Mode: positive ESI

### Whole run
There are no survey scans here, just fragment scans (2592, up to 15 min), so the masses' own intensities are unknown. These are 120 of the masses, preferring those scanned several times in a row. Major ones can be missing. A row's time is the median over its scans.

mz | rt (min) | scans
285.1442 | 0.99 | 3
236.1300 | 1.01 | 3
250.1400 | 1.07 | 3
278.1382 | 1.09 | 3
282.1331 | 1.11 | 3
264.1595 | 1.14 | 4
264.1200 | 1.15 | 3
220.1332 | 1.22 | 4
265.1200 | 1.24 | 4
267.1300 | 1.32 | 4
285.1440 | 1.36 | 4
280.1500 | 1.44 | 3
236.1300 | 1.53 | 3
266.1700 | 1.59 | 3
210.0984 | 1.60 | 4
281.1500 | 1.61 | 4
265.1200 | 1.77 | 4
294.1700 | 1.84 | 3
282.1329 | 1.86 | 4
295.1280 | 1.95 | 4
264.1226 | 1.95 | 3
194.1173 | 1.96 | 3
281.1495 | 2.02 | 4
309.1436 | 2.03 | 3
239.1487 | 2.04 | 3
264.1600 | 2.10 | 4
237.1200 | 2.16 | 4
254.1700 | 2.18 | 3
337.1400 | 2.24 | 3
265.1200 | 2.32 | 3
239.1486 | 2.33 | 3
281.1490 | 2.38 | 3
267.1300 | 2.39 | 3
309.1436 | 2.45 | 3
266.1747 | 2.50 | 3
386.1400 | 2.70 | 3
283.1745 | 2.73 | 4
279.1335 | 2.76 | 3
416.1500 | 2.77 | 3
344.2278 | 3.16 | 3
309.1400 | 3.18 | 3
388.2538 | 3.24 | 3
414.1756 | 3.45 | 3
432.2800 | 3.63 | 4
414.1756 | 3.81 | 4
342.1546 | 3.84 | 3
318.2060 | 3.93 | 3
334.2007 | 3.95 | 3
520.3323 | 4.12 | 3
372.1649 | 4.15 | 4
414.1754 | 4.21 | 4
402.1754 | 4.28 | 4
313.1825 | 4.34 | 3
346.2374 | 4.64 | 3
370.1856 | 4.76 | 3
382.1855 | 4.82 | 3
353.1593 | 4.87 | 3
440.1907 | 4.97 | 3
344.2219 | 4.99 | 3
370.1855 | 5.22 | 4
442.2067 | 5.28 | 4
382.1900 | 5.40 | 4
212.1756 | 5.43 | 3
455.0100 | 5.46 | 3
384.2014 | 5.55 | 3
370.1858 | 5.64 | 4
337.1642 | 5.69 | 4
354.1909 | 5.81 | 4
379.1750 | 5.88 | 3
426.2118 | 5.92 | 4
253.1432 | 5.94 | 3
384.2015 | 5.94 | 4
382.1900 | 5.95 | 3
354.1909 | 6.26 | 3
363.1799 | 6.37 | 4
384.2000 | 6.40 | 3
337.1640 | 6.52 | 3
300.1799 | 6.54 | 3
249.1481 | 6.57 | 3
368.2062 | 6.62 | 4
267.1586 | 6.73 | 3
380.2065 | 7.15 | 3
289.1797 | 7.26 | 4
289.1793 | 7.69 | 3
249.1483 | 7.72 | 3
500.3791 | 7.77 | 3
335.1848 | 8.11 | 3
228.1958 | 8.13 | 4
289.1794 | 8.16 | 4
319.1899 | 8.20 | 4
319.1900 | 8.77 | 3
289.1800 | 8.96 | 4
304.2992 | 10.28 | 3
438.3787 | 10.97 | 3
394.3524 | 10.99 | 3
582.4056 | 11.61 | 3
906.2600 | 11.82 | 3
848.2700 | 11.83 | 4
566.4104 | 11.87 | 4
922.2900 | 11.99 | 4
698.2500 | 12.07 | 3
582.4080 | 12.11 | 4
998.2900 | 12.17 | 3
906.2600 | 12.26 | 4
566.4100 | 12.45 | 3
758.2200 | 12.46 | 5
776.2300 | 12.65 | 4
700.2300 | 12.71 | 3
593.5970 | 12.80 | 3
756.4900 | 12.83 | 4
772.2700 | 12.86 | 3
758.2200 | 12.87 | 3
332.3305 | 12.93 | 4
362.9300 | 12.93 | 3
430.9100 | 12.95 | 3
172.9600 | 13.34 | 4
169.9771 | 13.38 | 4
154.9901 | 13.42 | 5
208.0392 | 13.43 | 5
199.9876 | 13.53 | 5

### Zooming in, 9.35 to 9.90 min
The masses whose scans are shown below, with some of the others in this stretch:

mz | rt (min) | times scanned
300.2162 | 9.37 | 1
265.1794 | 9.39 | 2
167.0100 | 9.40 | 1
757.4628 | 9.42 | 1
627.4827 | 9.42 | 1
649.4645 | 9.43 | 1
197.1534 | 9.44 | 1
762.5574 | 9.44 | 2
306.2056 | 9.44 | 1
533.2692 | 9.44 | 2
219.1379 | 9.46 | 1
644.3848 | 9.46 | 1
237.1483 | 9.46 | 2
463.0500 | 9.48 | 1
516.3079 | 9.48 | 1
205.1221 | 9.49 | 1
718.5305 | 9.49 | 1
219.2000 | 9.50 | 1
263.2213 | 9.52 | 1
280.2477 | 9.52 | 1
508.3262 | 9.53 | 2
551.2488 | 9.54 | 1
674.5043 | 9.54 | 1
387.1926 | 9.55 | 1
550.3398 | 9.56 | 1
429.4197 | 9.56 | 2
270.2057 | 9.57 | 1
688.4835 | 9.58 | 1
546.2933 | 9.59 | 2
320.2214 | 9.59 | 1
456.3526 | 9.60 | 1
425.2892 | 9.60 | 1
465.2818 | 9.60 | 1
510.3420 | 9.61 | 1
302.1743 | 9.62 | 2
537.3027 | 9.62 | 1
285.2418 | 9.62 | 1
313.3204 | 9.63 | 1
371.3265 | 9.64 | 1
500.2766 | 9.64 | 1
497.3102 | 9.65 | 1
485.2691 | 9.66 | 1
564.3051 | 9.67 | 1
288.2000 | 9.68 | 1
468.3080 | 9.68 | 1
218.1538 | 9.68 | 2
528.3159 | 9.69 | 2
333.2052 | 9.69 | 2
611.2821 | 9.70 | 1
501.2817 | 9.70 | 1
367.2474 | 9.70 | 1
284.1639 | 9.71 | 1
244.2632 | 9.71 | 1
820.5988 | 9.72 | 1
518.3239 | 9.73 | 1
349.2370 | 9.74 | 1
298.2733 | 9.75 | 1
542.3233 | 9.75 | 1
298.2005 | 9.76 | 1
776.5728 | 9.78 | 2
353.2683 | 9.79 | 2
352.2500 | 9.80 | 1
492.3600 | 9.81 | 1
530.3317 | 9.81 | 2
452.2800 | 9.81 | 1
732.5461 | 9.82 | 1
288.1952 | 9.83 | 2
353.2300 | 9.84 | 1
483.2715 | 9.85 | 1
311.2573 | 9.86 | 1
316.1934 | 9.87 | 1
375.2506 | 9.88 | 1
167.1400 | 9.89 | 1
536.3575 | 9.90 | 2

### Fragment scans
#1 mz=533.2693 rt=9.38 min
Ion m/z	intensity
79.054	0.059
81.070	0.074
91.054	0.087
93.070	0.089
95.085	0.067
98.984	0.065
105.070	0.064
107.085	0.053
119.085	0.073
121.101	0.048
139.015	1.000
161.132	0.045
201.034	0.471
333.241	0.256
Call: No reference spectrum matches. Candidate ion formulas, none certain: C26H46O7PS+ 0.11. Low-mass fragments fit 119.085 C9H11+, 95.085 C7H11+, 93.070 C7H9+, 91.054 C7H7+, 81.070 C6H9+.

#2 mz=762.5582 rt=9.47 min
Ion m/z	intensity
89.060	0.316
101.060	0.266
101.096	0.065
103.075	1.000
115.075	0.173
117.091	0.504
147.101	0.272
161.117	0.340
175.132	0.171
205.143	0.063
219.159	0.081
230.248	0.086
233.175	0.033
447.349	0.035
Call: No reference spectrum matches. Formula: undetermined. Low-mass fragments fit 161.117 C8H17O3+, 147.101 C7H15O3+, 117.091 C6H13O2+, 103.075 C5H11O2+, 89.060 C4H9O2+. Possible markers: 89.060 (polyethylene glycol unit).

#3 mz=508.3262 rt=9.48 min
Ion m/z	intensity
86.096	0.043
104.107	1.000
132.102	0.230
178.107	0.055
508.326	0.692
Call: Likely CCC=CCC=CCC=CCC=CCC=CCC(=O)OCC(O)COC(OCC[N+](C)(C)C)C(=O)[O-] or a close isomer (C28H45NO7, [M+H]+).

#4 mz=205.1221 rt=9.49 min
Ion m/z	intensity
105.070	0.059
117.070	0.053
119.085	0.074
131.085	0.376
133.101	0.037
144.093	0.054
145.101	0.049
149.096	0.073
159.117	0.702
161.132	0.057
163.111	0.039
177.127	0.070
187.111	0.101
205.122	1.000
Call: Ion formula C13H17O2+; adduct and structure open.

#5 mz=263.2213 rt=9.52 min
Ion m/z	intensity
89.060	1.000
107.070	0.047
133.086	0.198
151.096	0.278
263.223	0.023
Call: Assigned product ions: 151.096 C6H15O4+, 107.070 C4H11O3+. Likely 2-[2-(2-octoxyethoxy)ethoxy]ethanol, CCCCCCCCOCCOCCOCCO (C14H30O4, [M+H]+).
Possible structures for C14H30O4 [M+H]+ (probability):
2-[2-(2-octoxyethoxy)ethoxy]ethanol, CCCCCCCCOCCOCCOCCO, p=0.77
2-[2-[2-(2-ethylhexoxy)ethoxy]ethoxy]ethanol, CCCCC(CC)COCCOCCOCCO, p=0.03
other, p=0.20

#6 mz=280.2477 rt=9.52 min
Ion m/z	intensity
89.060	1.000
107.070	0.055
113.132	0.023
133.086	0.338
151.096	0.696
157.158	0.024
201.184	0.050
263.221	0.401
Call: Elutes with scan 5, and the two masses fit one molecule, C14H30O4, as [M+H]+ there and [M+NH4]+ here. So this ion is probably C14H34NO4+.
Possible structures for C14H30O4 [M+NH4]+ (probability):
2-[2-(2-octoxyethoxy)ethoxy]ethanol, CCCCCCCCOCCOCCOCCO, p=0.43
other, p=0.57

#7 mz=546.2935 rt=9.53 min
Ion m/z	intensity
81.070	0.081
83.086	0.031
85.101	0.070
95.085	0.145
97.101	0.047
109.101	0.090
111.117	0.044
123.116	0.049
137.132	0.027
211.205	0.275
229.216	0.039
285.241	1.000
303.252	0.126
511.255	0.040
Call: Fragment formulas: 303.252 C17H35O4+, 285.241 C17H33O3+, 211.205 C14H27O+, 95.085 C7H11+. A weak lead: SQMG 14:0, C23H44O11S, [M+NH4]+.

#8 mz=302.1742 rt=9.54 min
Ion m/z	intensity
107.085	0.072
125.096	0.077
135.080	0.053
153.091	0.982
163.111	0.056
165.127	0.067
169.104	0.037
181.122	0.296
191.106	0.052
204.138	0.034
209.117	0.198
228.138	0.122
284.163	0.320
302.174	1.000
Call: Ion formula C18H24NO3+; adduct and structure open.

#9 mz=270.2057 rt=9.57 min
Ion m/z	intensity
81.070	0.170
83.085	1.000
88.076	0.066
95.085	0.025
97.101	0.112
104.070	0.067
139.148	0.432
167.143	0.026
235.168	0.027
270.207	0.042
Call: Ion formula C15H28NO3+; adduct and structure open.

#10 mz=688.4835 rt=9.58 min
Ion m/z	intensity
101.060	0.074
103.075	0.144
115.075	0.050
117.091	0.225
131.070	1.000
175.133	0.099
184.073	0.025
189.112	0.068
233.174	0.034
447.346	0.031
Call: C33H70NO13+; most likely C33H66O13 as [M+NH4]+. No structure assigned.
Possible structures for C33H66O13 [M+NH4]+ (probability):
CC(O)COC(C)COC(C)COC(C)COC(C)COC(C)COC(C)COC(C)COC(C)COC(C)COC(C)C(=O)O (in silico), p=0.12
CC(O)COC(C)COC(C)COC(C)COC(C)COC(C)COC(C)COC(C)COC(C)COC(C)COCCC(=O)O, p=0.06
other, p=0.82

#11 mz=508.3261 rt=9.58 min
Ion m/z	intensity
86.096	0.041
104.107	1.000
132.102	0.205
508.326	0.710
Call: Ion formula C28H46NO7+; adduct and structure open.

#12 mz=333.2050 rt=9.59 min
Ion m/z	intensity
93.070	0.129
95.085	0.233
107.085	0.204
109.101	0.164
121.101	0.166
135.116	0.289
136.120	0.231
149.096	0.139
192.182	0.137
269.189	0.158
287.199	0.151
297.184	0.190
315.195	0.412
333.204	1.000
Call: Peaks explained: 315.195 C20H27O3+, 135.116 C10H15+, 95.085 C7H11+. Ion formula C20H29O4+; adduct and structure open.

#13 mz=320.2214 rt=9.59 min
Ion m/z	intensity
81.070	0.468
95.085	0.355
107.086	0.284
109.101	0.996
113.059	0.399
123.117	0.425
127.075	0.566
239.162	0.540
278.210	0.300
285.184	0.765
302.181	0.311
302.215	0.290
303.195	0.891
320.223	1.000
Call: Ion formula C19H30NO3+; adduct and structure open.

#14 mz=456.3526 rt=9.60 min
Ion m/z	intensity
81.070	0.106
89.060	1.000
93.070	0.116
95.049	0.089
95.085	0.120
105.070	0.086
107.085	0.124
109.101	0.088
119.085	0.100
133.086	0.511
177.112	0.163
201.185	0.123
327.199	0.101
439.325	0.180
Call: C22H50NO8+; most likely C22H46O8 as [M+NH4]+. No structure assigned.
Possible structures for C22H46O8 [M+NH4]+ (probability):
CCCCCCCCOCCOCCOCCOCCOCCOCCOCCO, p=0.50
CCCCC(CC)COCCOCCOCCOCCOCCOCCOCCO, p=0.07
other, p=0.43

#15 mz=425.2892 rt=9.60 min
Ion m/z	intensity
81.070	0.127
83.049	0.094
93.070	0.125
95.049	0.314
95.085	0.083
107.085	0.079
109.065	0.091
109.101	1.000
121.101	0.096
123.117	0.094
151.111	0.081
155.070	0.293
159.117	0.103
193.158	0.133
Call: Assigned product ions: 155.070 C8H11O3+, 109.101 C8H13+, 95.049 C6H7O+. Ion formula C24H41O6+; adduct and structure open.

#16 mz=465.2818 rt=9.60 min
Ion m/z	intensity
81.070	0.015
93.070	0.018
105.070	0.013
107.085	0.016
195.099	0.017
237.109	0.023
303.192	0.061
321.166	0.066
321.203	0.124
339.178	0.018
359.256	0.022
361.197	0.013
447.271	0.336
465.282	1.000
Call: Fragments: 447.271 C24H40NaO6+, 321.203 C17H30NaO4+, 321.166 C16H26NaO5+. C24H42NaO7+; most likely C24H42O7 as [M+Na]+. No structure assigned.

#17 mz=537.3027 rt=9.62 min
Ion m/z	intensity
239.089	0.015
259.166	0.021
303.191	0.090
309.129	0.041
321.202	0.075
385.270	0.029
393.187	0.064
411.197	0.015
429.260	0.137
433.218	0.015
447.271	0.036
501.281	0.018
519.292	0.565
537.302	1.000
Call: Fragment formulas: 519.292 C27H44NaO8+, 429.260 C24H38NaO5+. C27H46NaO9+; most likely C27H46O9 as [M+Na]+. No structure assigned.

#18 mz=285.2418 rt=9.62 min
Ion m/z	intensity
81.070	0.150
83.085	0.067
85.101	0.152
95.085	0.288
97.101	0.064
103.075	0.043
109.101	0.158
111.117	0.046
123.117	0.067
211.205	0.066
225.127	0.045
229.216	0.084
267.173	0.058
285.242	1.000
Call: Assigned product ions: 229.216 C14H29O2+, 109.101 C8H13+, 95.085 C7H11+, 85.101 C6H13+, 83.085 C6H11+, 81.070 C6H9+. Ion formula C17H33O3+; adduct and structure open. May be an in-source fragment.

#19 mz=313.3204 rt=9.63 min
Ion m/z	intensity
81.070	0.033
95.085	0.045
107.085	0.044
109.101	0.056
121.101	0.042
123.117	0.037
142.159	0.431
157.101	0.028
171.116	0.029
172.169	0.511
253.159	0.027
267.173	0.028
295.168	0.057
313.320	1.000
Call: Peaks explained: 172.169 C10H22NO+, 142.159 C9H20N+, 109.101 C8H13+. C19H41N2O+; most likely C19H40N2O as [M+H]+. No structure assigned.

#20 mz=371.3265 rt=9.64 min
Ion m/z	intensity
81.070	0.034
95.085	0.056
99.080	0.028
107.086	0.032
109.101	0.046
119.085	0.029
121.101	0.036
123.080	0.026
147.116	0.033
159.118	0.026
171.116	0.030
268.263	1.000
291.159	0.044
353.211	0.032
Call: Ion formula C21H43N2O3+; adduct and structure open.

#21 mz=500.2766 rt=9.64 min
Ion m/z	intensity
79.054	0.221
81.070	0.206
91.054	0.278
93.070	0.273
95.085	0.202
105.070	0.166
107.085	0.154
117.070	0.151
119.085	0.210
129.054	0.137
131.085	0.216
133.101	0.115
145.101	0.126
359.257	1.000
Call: Assigned product ions: 359.257 C23H35O3+, 93.070 C7H9+, 91.054 C7H7+. Lipid: LPE 20:5 (C25H42NO7P, [M+H]+).

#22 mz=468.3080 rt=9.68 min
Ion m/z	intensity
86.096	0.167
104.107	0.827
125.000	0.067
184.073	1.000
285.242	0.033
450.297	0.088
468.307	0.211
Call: LPC 14:0, C22H46NO7P, [M+H]+; lysophosphatidylcholine by its class-specific fragments.

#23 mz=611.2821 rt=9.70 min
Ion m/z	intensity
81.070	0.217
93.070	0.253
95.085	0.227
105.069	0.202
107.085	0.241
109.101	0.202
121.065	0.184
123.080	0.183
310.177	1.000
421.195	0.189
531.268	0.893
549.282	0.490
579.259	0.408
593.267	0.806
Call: C32H44NaO10+; most likely C32H44O10 as [M+Na]+. No structure assigned.

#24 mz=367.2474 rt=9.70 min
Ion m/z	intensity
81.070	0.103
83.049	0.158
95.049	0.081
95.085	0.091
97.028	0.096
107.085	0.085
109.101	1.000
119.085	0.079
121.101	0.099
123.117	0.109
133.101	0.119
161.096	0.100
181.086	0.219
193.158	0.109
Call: Peaks explained: 181.086 C10H13O3+, 109.101 C8H13+. Ion formula C21H35O5+; adduct and structure open.

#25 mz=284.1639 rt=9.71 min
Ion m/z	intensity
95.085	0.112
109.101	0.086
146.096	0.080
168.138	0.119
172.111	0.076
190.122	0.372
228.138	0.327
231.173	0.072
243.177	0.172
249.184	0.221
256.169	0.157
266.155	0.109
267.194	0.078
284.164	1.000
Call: Ion formula C18H22NO2+; adduct and structure open.

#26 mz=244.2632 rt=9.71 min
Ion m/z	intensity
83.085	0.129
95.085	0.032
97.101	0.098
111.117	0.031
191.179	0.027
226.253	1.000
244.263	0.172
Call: A weak lead: SPB 15:0;O, C15H33NO, [M+H]+.

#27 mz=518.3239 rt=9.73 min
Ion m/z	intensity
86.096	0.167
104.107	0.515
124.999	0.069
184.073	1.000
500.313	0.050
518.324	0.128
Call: lysophosphatidylcholine; LPC 18:3; C26H48NO7P; [M+H]+.

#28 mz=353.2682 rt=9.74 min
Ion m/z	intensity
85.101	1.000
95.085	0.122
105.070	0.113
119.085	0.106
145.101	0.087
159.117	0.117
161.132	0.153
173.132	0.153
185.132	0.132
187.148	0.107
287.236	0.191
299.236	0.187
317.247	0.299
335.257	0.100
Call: Assigned ions: 317.247 C21H33O2+, 299.236 C21H31O+, 287.236 C20H31O+, 173.132 C13H17+, 161.132 C12H17+, 85.101 C6H13+. C21H37O4+; most likely C21H36O4 as [M+H]+. No structure assigned.

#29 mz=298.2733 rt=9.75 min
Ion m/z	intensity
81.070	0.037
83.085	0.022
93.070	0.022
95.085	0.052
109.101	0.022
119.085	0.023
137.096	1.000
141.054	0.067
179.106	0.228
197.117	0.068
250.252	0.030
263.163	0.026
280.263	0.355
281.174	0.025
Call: C18H36NO2+; most likely C18H35NO2 as [M+H]+. No structure assigned.

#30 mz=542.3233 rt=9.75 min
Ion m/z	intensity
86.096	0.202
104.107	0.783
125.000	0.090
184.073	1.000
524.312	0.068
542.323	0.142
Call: lysophosphatidylcholine; LPC 20:5; C28H48NO7P; [M+H]+.

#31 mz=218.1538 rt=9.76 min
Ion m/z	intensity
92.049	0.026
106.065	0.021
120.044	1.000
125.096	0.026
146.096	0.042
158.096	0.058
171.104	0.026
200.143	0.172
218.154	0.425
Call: Ion formula C14H20NO+; adduct and structure open.

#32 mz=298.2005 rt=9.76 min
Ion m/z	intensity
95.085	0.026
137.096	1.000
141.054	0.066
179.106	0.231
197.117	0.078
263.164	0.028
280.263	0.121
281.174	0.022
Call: Fragment formulas: 197.117 C11H17O3+, 179.106 C11H15O2+, 137.096 C9H13O+. C16H28NO4+; most likely C16H24O4 as [M+NH4]+. No structure assigned.

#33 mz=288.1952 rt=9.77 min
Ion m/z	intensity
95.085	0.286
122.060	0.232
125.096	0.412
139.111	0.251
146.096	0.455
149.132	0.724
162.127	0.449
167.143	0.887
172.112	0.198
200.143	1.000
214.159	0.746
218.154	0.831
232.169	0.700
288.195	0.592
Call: Ion formula C18H26NO2+; adduct and structure open.

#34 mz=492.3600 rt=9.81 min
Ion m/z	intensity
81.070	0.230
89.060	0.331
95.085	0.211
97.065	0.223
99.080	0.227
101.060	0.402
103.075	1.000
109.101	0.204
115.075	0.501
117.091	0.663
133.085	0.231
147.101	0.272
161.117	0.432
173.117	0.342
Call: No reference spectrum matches. Formula: undetermined. Low-mass fragments fit 161.117 C8H17O3+, 117.091 C6H13O2+, 115.075 C6H11O2+, 103.075 C5H11O2+, 101.060 C5H9O2+.

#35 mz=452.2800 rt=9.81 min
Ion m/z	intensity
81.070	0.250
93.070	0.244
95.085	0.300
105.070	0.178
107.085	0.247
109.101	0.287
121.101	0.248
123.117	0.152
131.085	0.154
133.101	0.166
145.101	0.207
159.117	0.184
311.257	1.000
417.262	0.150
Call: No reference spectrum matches. Candidate ion formulas, none certain: C28H38NO4+ 0.52. If C28H38NO4+: assigned ions: 121.101 C9H13+, 109.101 C8H13+, 107.085 C8H11+, 95.085 C7H11+, 93.070 C7H9+, 81.070 C6H9+.

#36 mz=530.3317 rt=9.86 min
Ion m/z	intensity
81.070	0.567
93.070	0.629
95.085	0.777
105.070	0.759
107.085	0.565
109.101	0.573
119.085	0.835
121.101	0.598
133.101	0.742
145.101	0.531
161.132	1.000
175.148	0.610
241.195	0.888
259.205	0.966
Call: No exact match. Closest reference: a known compound, C=C1C(OC2OC(CO)C(O)C(O)C2O)CC2C(C)(C)C(O)CCC2(C)C1CCC(C)=CCO ([M+NH4]+ 502.3374), shifted by +27.9949 (+CO). (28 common, 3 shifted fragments) So [M+NH4]+ of C27H44O9. Treat the relationship as a lead only.

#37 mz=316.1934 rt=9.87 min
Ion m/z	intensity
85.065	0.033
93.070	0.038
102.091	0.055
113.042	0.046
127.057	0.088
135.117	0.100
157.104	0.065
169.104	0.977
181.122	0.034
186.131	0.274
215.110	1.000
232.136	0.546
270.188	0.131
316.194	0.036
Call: C16H30NO3S+; most likely C16H29NO3S as [M+H]+. No structure assigned.

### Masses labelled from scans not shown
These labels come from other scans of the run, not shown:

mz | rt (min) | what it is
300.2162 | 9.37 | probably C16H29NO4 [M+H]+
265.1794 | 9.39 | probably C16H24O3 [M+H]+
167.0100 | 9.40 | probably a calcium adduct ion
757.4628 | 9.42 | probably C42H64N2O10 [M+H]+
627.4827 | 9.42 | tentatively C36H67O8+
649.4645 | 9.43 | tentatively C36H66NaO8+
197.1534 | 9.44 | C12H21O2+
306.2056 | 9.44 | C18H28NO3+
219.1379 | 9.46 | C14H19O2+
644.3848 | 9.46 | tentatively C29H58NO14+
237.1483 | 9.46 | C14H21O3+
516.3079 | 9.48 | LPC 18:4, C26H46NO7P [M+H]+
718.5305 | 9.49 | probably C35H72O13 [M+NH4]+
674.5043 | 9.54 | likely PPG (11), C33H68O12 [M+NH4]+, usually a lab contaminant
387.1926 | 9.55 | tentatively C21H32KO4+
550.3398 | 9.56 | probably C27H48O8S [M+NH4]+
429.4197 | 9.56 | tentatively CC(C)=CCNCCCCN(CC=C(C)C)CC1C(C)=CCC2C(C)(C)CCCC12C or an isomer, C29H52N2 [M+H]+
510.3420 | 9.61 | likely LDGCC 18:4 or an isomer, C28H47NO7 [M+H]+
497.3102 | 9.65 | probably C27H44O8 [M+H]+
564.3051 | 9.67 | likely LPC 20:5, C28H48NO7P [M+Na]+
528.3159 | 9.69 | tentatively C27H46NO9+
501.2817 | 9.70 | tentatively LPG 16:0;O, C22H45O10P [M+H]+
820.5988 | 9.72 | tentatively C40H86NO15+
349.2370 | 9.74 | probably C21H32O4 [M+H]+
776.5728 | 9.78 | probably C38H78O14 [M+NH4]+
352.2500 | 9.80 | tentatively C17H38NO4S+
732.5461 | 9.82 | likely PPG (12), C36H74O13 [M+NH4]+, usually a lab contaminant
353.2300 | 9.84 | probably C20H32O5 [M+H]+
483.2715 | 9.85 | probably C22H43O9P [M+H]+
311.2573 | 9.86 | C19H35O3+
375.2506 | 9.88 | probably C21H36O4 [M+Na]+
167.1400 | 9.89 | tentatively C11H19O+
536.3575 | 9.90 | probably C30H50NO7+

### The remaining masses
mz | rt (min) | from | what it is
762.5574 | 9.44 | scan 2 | unassigned
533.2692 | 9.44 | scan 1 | unassigned
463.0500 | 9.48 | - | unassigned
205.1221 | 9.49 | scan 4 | C13H17O2+
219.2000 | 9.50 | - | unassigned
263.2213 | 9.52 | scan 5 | likely 2-[2-(2-octoxyethoxy)ethoxy]ethanol, C14H30O4 [M+H]+, usually a lab contaminant
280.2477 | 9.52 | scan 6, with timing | probably [M+NH4]+ of the molecule that gives 263.2213 (likely 2-[2-(2-octoxyethoxy)ethoxy]ethanol), usually a lab contaminant
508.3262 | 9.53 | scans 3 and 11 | likely CCC=CCC=CCC=CCC=CCC=CCC(=O)OCC(O)COC(OCC[N+](C)(C)C)C(=O)[O-] or an isomer, C28H45NO7 [M+H]+
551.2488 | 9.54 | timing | probably [M+Na]+ of the molecule that gives 546.2933 (tentatively SQMG 14:0)
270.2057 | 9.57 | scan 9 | C15H28NO3+
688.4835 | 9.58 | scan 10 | probably C33H66O13 [M+NH4]+
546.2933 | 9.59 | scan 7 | tentatively SQMG 14:0, C23H44O11S [M+NH4]+
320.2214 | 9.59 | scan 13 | C19H30NO3+
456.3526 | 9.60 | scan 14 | probably C22H46O8 [M+NH4]+
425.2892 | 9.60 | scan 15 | C24H41O6+
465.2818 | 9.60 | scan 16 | probably C24H42O7 [M+Na]+
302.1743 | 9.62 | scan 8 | C18H24NO3+
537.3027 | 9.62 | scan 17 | probably C27H46O9 [M+Na]+
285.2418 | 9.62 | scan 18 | C17H33O3+
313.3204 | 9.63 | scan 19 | probably C19H40N2O [M+H]+
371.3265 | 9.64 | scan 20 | C21H43N2O3+
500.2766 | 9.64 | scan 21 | LPE 20:5, C25H42NO7P [M+H]+
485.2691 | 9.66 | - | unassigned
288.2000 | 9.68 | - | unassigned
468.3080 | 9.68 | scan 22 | LPC 14:0, C22H46NO7P [M+H]+
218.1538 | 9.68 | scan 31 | C14H20NO+
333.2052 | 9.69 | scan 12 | C20H29O4+
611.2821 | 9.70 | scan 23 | probably C32H44O10 [M+Na]+
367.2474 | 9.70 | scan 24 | C21H35O5+
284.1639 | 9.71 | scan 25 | C18H22NO2+
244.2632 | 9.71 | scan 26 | tentatively SPB 15:0;O, C15H33NO [M+H]+
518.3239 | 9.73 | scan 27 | LPC 18:3, C26H48NO7P [M+H]+
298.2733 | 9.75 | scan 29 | probably C18H35NO2 [M+H]+
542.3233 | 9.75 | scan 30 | LPC 20:5, C28H48NO7P [M+H]+
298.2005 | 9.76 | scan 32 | probably C16H24O4 [M+NH4]+
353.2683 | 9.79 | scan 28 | probably C21H36O4 [M+H]+
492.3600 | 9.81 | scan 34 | unassigned
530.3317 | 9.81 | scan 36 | probably C27H44O9 [M+NH4]+
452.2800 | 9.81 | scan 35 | unassigned
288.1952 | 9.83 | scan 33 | C18H26NO2+
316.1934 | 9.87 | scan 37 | probably C16H29NO3S [M+H]+

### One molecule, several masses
- At 9.52 min, 2 masses probably come from one molecule, likely 2-[2-(2-octoxyethoxy)ethoxy]ethanol (C14H30O4), usually a lab contaminant: 263.2213 [M+H]+ and 280.2477 [M+NH4]+.
- At 9.59 min, 2 masses probably come from one molecule, tentatively SQMG 14:0 (C23H44O11S): 546.2933 [M+NH4]+ and 551.2488 [M+Na]+.